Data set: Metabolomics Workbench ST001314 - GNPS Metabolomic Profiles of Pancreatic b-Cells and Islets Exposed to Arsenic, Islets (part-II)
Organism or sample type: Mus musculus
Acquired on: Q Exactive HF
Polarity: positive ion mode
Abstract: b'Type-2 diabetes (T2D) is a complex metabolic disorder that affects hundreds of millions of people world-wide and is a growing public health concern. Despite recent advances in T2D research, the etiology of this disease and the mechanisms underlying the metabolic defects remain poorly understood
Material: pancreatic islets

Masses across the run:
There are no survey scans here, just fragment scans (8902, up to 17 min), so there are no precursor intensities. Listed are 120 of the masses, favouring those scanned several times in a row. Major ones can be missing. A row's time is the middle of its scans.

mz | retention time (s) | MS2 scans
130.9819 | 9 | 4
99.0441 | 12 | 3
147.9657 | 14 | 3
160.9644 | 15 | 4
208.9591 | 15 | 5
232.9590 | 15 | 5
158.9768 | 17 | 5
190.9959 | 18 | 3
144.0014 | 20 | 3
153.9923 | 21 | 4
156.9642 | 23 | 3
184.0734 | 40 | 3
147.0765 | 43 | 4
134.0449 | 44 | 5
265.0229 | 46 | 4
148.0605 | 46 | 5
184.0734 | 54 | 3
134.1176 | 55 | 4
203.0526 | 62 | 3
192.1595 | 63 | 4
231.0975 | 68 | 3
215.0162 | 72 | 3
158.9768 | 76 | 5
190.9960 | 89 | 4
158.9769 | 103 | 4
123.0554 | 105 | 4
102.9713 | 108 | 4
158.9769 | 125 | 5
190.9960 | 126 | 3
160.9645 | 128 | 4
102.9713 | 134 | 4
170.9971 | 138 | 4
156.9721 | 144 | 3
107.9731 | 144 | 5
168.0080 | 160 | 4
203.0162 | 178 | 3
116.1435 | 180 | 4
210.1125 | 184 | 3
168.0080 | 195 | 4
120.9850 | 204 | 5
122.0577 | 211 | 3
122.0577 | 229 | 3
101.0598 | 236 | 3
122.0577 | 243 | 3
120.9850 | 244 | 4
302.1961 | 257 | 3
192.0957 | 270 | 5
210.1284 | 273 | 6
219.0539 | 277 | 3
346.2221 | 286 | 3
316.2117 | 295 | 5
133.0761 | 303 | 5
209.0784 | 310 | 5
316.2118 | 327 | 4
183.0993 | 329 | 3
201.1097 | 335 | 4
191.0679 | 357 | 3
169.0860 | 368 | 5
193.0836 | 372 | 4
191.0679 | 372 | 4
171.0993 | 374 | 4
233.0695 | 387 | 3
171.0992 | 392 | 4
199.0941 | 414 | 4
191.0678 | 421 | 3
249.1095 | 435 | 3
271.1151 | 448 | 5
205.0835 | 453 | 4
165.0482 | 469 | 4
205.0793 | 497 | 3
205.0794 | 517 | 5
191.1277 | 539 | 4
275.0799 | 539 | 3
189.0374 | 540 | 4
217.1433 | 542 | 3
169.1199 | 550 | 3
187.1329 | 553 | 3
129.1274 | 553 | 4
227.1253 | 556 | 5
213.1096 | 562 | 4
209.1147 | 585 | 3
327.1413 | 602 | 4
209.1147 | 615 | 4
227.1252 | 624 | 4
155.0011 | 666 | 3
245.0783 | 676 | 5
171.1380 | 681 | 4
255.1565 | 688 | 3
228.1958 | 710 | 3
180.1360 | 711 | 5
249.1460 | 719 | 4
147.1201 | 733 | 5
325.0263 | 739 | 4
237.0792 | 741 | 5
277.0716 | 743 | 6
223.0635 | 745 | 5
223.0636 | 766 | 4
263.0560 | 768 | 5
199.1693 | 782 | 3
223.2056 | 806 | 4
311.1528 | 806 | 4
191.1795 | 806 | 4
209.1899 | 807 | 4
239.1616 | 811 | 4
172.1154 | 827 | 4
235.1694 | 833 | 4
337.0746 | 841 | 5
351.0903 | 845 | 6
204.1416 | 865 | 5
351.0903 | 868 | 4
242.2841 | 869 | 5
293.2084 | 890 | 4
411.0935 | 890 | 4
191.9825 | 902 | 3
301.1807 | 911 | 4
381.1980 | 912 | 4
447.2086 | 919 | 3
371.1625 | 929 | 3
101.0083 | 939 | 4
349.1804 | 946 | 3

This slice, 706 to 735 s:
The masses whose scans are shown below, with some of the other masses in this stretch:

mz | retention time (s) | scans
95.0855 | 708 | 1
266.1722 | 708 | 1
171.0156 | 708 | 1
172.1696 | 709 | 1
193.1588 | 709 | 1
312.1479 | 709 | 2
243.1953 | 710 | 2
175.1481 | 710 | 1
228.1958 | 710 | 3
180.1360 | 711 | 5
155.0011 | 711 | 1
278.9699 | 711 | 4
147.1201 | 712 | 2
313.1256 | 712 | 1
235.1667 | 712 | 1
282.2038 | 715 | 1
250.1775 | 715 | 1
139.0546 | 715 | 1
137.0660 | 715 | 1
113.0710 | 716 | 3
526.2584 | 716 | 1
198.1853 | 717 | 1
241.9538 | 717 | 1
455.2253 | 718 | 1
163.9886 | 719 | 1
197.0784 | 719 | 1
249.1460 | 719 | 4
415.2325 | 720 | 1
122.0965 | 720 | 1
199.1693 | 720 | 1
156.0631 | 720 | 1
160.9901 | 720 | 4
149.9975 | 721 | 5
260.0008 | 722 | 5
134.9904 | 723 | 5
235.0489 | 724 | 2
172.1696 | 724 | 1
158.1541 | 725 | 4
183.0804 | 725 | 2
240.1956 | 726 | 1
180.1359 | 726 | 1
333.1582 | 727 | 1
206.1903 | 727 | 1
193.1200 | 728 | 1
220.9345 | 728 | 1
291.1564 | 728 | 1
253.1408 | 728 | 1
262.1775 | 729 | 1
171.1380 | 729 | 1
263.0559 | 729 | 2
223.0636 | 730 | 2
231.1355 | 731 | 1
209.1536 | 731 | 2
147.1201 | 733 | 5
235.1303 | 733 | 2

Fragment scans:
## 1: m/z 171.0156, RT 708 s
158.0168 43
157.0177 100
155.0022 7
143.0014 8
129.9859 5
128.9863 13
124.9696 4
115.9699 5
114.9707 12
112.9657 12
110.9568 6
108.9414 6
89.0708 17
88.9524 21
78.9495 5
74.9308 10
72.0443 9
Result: No formula scored well. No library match.

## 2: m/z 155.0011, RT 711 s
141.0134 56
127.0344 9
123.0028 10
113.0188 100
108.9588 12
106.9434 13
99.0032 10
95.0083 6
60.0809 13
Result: Losses from the precursor: C2H6O to 108.9588. No formula scored well. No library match.

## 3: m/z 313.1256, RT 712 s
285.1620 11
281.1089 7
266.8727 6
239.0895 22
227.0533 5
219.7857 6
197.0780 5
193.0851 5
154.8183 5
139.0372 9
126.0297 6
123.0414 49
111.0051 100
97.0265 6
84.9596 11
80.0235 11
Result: Ion C13H22NaO7+, likely [M+Na]+ of C13H22O7; structure open. (p = 0.73).
Annotated peaks: 239.0895 C10H16NaO5+ (loss of C3H6O2) | 227.0533 C8H12NaO6+ (loss of C5H10O) | 197.0780 C8H14NaO4+ | 193.0851 C11H13O3+ | 139.0372 C5H8NaO3+ | 123.0414 C5H8NaO2+ | 111.0051 C3H4NaO3+ | 97.0265 C3H6NaO2+

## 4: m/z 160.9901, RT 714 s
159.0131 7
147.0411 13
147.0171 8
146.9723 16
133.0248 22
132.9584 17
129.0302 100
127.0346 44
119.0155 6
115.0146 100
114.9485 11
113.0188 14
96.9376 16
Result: Probably not a sample metabolite as such: magnesium adduct ion, MgC7H5OS+. (p = 0.63)

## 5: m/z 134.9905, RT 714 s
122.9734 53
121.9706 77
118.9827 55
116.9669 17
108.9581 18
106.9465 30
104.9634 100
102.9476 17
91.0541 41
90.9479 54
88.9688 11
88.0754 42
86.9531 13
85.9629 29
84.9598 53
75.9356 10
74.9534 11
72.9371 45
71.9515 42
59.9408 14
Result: Likely inorganic or metal-containing ion. (p = 0.80)

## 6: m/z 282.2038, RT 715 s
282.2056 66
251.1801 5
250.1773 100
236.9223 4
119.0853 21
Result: Losses from the precursor: CH4O to 250.1773. No formula scored well. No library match.

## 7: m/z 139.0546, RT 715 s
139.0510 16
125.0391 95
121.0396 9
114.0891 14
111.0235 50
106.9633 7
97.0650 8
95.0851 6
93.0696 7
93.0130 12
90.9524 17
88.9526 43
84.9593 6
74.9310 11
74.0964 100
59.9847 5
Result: Losses from the precursor: C2H4 to 111.0235, C2H6O to 93.0130. No formula scored well. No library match.

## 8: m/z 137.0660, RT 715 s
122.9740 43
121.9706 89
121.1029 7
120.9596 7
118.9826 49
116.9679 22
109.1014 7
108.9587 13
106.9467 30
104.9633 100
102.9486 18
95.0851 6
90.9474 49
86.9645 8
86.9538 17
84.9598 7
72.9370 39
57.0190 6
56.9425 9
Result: Likely inorganic or metal-containing ion. (p = 0.80)

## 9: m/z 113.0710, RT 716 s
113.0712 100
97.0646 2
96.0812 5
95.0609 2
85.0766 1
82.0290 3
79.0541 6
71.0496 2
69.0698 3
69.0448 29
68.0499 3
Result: Tentatively OCCn1ccnc1 (C5H8N2O, [M+H]+). (p = 0.58).
Annotated peaks: 113.0712 precursor | 95.0609 C5H7N2+ (loss of H2O) | 85.0766 C4H9N2+ (loss of CO) | 82.0290 C4H4NO+ (loss of CH5N) | 69.0448 C3H5N2+ (loss of C2H4O) | 68.0499 C4H6N+ (loss of CH3NO)
Candidates for C5H8N2O [M+H]+, with the chance of each: 0.58 OCCn1ccnc1 | 0.42 not listed

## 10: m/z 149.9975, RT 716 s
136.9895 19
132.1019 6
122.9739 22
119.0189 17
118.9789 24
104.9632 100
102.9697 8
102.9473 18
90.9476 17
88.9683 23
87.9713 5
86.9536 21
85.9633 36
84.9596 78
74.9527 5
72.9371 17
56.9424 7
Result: Likely inorganic or metal-containing ion. (p = 0.80)

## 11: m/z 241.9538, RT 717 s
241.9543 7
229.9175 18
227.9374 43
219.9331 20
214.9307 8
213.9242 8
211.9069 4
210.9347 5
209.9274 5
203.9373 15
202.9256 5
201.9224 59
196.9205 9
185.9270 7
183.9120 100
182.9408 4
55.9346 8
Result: Likely inorganic or metal-containing ion. (p = 0.80)

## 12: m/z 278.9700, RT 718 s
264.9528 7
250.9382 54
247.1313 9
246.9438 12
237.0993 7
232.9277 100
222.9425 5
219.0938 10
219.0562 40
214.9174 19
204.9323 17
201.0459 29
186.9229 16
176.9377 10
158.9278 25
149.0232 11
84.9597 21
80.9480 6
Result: Likely inorganic or metal-containing ion. (p = 0.80)

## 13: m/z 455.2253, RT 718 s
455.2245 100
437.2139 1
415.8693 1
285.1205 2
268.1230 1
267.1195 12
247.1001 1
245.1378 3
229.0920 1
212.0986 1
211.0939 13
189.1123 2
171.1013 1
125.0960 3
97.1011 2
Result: Tentative composition C21H36NaO9+.
Annotated peaks: 455.2245 precursor | 437.2139 C21H34NaO8+ (loss of H2O) | 267.1195 C12H20NaO5+ | 245.1378 C12H21O5+ | 229.0920 C7H17O8+ | 211.0939 C9H16NaO4+ | 189.1123 C9H17O4+ | 171.1013 C9H15O3+ | 125.0960 C8H13O+ | 97.1011 C7H13+

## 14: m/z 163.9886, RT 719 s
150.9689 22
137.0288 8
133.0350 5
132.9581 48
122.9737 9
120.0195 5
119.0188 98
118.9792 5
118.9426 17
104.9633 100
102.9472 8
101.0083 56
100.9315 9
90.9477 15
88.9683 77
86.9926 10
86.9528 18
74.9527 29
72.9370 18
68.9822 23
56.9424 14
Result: Likely inorganic or metal-containing ion. (p = 0.80)

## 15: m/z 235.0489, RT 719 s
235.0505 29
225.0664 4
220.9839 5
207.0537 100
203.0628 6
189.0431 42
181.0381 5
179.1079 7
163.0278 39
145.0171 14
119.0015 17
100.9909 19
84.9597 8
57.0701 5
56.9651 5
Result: Likely metal adduct ion. (p = 0.90)

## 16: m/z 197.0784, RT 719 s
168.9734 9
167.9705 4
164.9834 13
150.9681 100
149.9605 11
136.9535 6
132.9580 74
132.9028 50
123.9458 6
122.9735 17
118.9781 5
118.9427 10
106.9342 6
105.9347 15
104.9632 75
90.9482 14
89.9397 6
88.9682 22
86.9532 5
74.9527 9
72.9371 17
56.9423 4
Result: Likely inorganic or metal-containing ion. (p = 0.80)

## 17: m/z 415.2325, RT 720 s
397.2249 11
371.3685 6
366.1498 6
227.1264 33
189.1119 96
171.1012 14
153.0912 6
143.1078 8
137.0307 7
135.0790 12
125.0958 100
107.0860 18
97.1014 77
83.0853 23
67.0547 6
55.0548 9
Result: Formula candidates: C21H35O8+, score 0.91. If right, neutral C21H34O8, [M+H]+. Under C21H35O8+: assigned product ions: 189.1119 C9H17O4+, 171.1012 C9H15O3+, 153.0912 C9H13O2+, 125.0958 C8H13O+, 107.0860 C8H11+, 97.1014 C7H13+, 83.0853 C6H11+, 67.0547 C5H7+, 55.0548 C4H7+. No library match.

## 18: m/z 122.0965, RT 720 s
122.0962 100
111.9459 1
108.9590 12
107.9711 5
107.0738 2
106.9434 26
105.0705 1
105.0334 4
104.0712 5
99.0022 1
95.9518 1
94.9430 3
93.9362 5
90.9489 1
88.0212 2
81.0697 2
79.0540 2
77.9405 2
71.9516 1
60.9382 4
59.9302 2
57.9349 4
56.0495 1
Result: Tentative composition C8H12N+. This spectrum alone may not be enough to confirm it.

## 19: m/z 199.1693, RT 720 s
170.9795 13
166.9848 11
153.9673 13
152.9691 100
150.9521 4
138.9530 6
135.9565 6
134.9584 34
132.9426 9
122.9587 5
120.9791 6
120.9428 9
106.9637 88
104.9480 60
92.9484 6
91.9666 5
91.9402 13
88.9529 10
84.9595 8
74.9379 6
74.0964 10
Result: Tentative composition C12H23O2+. This spectrum alone may not be enough to confirm it. Some main peaks are unassigned, so the spectrum may be mixed.

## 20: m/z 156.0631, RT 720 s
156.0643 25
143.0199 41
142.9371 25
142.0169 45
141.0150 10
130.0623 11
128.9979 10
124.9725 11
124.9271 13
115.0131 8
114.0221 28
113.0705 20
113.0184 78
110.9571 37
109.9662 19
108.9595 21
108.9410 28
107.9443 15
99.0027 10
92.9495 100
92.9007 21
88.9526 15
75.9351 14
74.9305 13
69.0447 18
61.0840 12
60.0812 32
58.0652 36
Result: Ion formula C5H11NNaO3+; adduct and structure open. This ion alone may not settle the call. Some main peaks are unassigned, so the spectrum may be mixed.

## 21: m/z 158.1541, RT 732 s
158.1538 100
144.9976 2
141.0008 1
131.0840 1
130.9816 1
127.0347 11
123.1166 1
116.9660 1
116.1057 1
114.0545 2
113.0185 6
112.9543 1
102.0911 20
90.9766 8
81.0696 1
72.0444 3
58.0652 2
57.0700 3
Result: Tentative composition C9H20NO+. (p = 0.67).
Annotated peaks: 158.1538 precursor | 123.1166 C9H15+ (loss of H2O + NH3) | 102.0911 C5H12NO+ (loss of C4H8) | 81.0696 C6H9+ | 72.0444 C3H6NO+ (loss of C6H14) | 58.0652 C3H8N+ | 57.0700 C4H9+

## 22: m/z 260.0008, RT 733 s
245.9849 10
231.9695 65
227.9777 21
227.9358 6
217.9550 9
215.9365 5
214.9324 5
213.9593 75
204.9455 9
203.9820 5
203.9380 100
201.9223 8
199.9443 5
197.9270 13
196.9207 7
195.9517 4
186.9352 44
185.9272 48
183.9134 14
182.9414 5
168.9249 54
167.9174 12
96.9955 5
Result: Likely inorganic or metal-containing ion. (p = 0.80)

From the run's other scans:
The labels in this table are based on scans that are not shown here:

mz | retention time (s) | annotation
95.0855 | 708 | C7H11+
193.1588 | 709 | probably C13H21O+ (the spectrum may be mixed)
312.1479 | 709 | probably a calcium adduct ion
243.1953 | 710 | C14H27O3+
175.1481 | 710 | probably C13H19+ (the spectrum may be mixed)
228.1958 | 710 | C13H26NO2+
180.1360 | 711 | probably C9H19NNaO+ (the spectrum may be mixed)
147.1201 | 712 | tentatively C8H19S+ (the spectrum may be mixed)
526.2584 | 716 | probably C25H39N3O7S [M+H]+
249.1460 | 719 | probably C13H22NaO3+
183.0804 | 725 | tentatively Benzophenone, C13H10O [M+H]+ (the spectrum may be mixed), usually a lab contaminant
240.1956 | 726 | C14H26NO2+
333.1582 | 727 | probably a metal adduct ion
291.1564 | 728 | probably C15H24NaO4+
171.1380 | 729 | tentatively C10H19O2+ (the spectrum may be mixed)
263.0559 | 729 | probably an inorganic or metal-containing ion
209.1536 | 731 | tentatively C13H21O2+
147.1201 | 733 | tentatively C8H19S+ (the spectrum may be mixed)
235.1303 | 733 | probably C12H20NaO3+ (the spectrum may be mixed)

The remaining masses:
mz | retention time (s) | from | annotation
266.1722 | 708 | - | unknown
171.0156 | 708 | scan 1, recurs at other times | unknown (perhaps background, or a peak's tail)
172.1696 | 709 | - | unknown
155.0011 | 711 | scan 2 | unknown
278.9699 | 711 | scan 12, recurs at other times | probably an inorganic or metal-containing ion (perhaps background, or a peak's tail)
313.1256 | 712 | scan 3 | probably C13H22O7 [M+Na]+
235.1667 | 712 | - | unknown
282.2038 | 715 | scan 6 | unknown
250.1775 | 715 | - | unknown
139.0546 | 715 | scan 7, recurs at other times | unknown (perhaps background, or a peak's tail)
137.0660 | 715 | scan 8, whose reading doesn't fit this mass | unknown
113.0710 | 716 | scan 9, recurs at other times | tentatively OCCn1ccnc1, C5H8N2O [M+H]+ (perhaps background, or a peak's tail)
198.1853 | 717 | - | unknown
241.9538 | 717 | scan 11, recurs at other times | probably an inorganic or metal-containing ion (perhaps background, or a peak's tail)
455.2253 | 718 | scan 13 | tentatively C21H36NaO9+
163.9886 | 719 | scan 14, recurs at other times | probably an inorganic or metal-containing ion (perhaps background, or a peak's tail)
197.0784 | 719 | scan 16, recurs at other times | probably an inorganic or metal-containing ion (perhaps background, or a peak's tail)
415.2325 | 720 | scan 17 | unknown
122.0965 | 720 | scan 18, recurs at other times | tentatively C8H12N+ (perhaps background, or a peak's tail)
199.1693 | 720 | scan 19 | tentatively C12H23O2+ (the spectrum may be mixed)
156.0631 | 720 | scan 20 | probably C5H11NNaO3+ (the spectrum may be mixed)
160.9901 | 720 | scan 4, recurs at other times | probably a magnesium adduct ion (perhaps background, or a peak's tail)
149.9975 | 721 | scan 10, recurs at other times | probably an inorganic or metal-containing ion (perhaps background, or a peak's tail)
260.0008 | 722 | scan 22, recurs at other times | probably an inorganic or metal-containing ion (perhaps background, or a peak's tail)
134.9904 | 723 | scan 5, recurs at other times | probably an inorganic or metal-containing ion (perhaps background, or a peak's tail)
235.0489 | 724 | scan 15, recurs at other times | probably a metal adduct ion (perhaps background, or a peak's tail)
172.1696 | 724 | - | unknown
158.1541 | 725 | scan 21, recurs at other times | tentatively C9H20NO+ (perhaps background, or a peak's tail)
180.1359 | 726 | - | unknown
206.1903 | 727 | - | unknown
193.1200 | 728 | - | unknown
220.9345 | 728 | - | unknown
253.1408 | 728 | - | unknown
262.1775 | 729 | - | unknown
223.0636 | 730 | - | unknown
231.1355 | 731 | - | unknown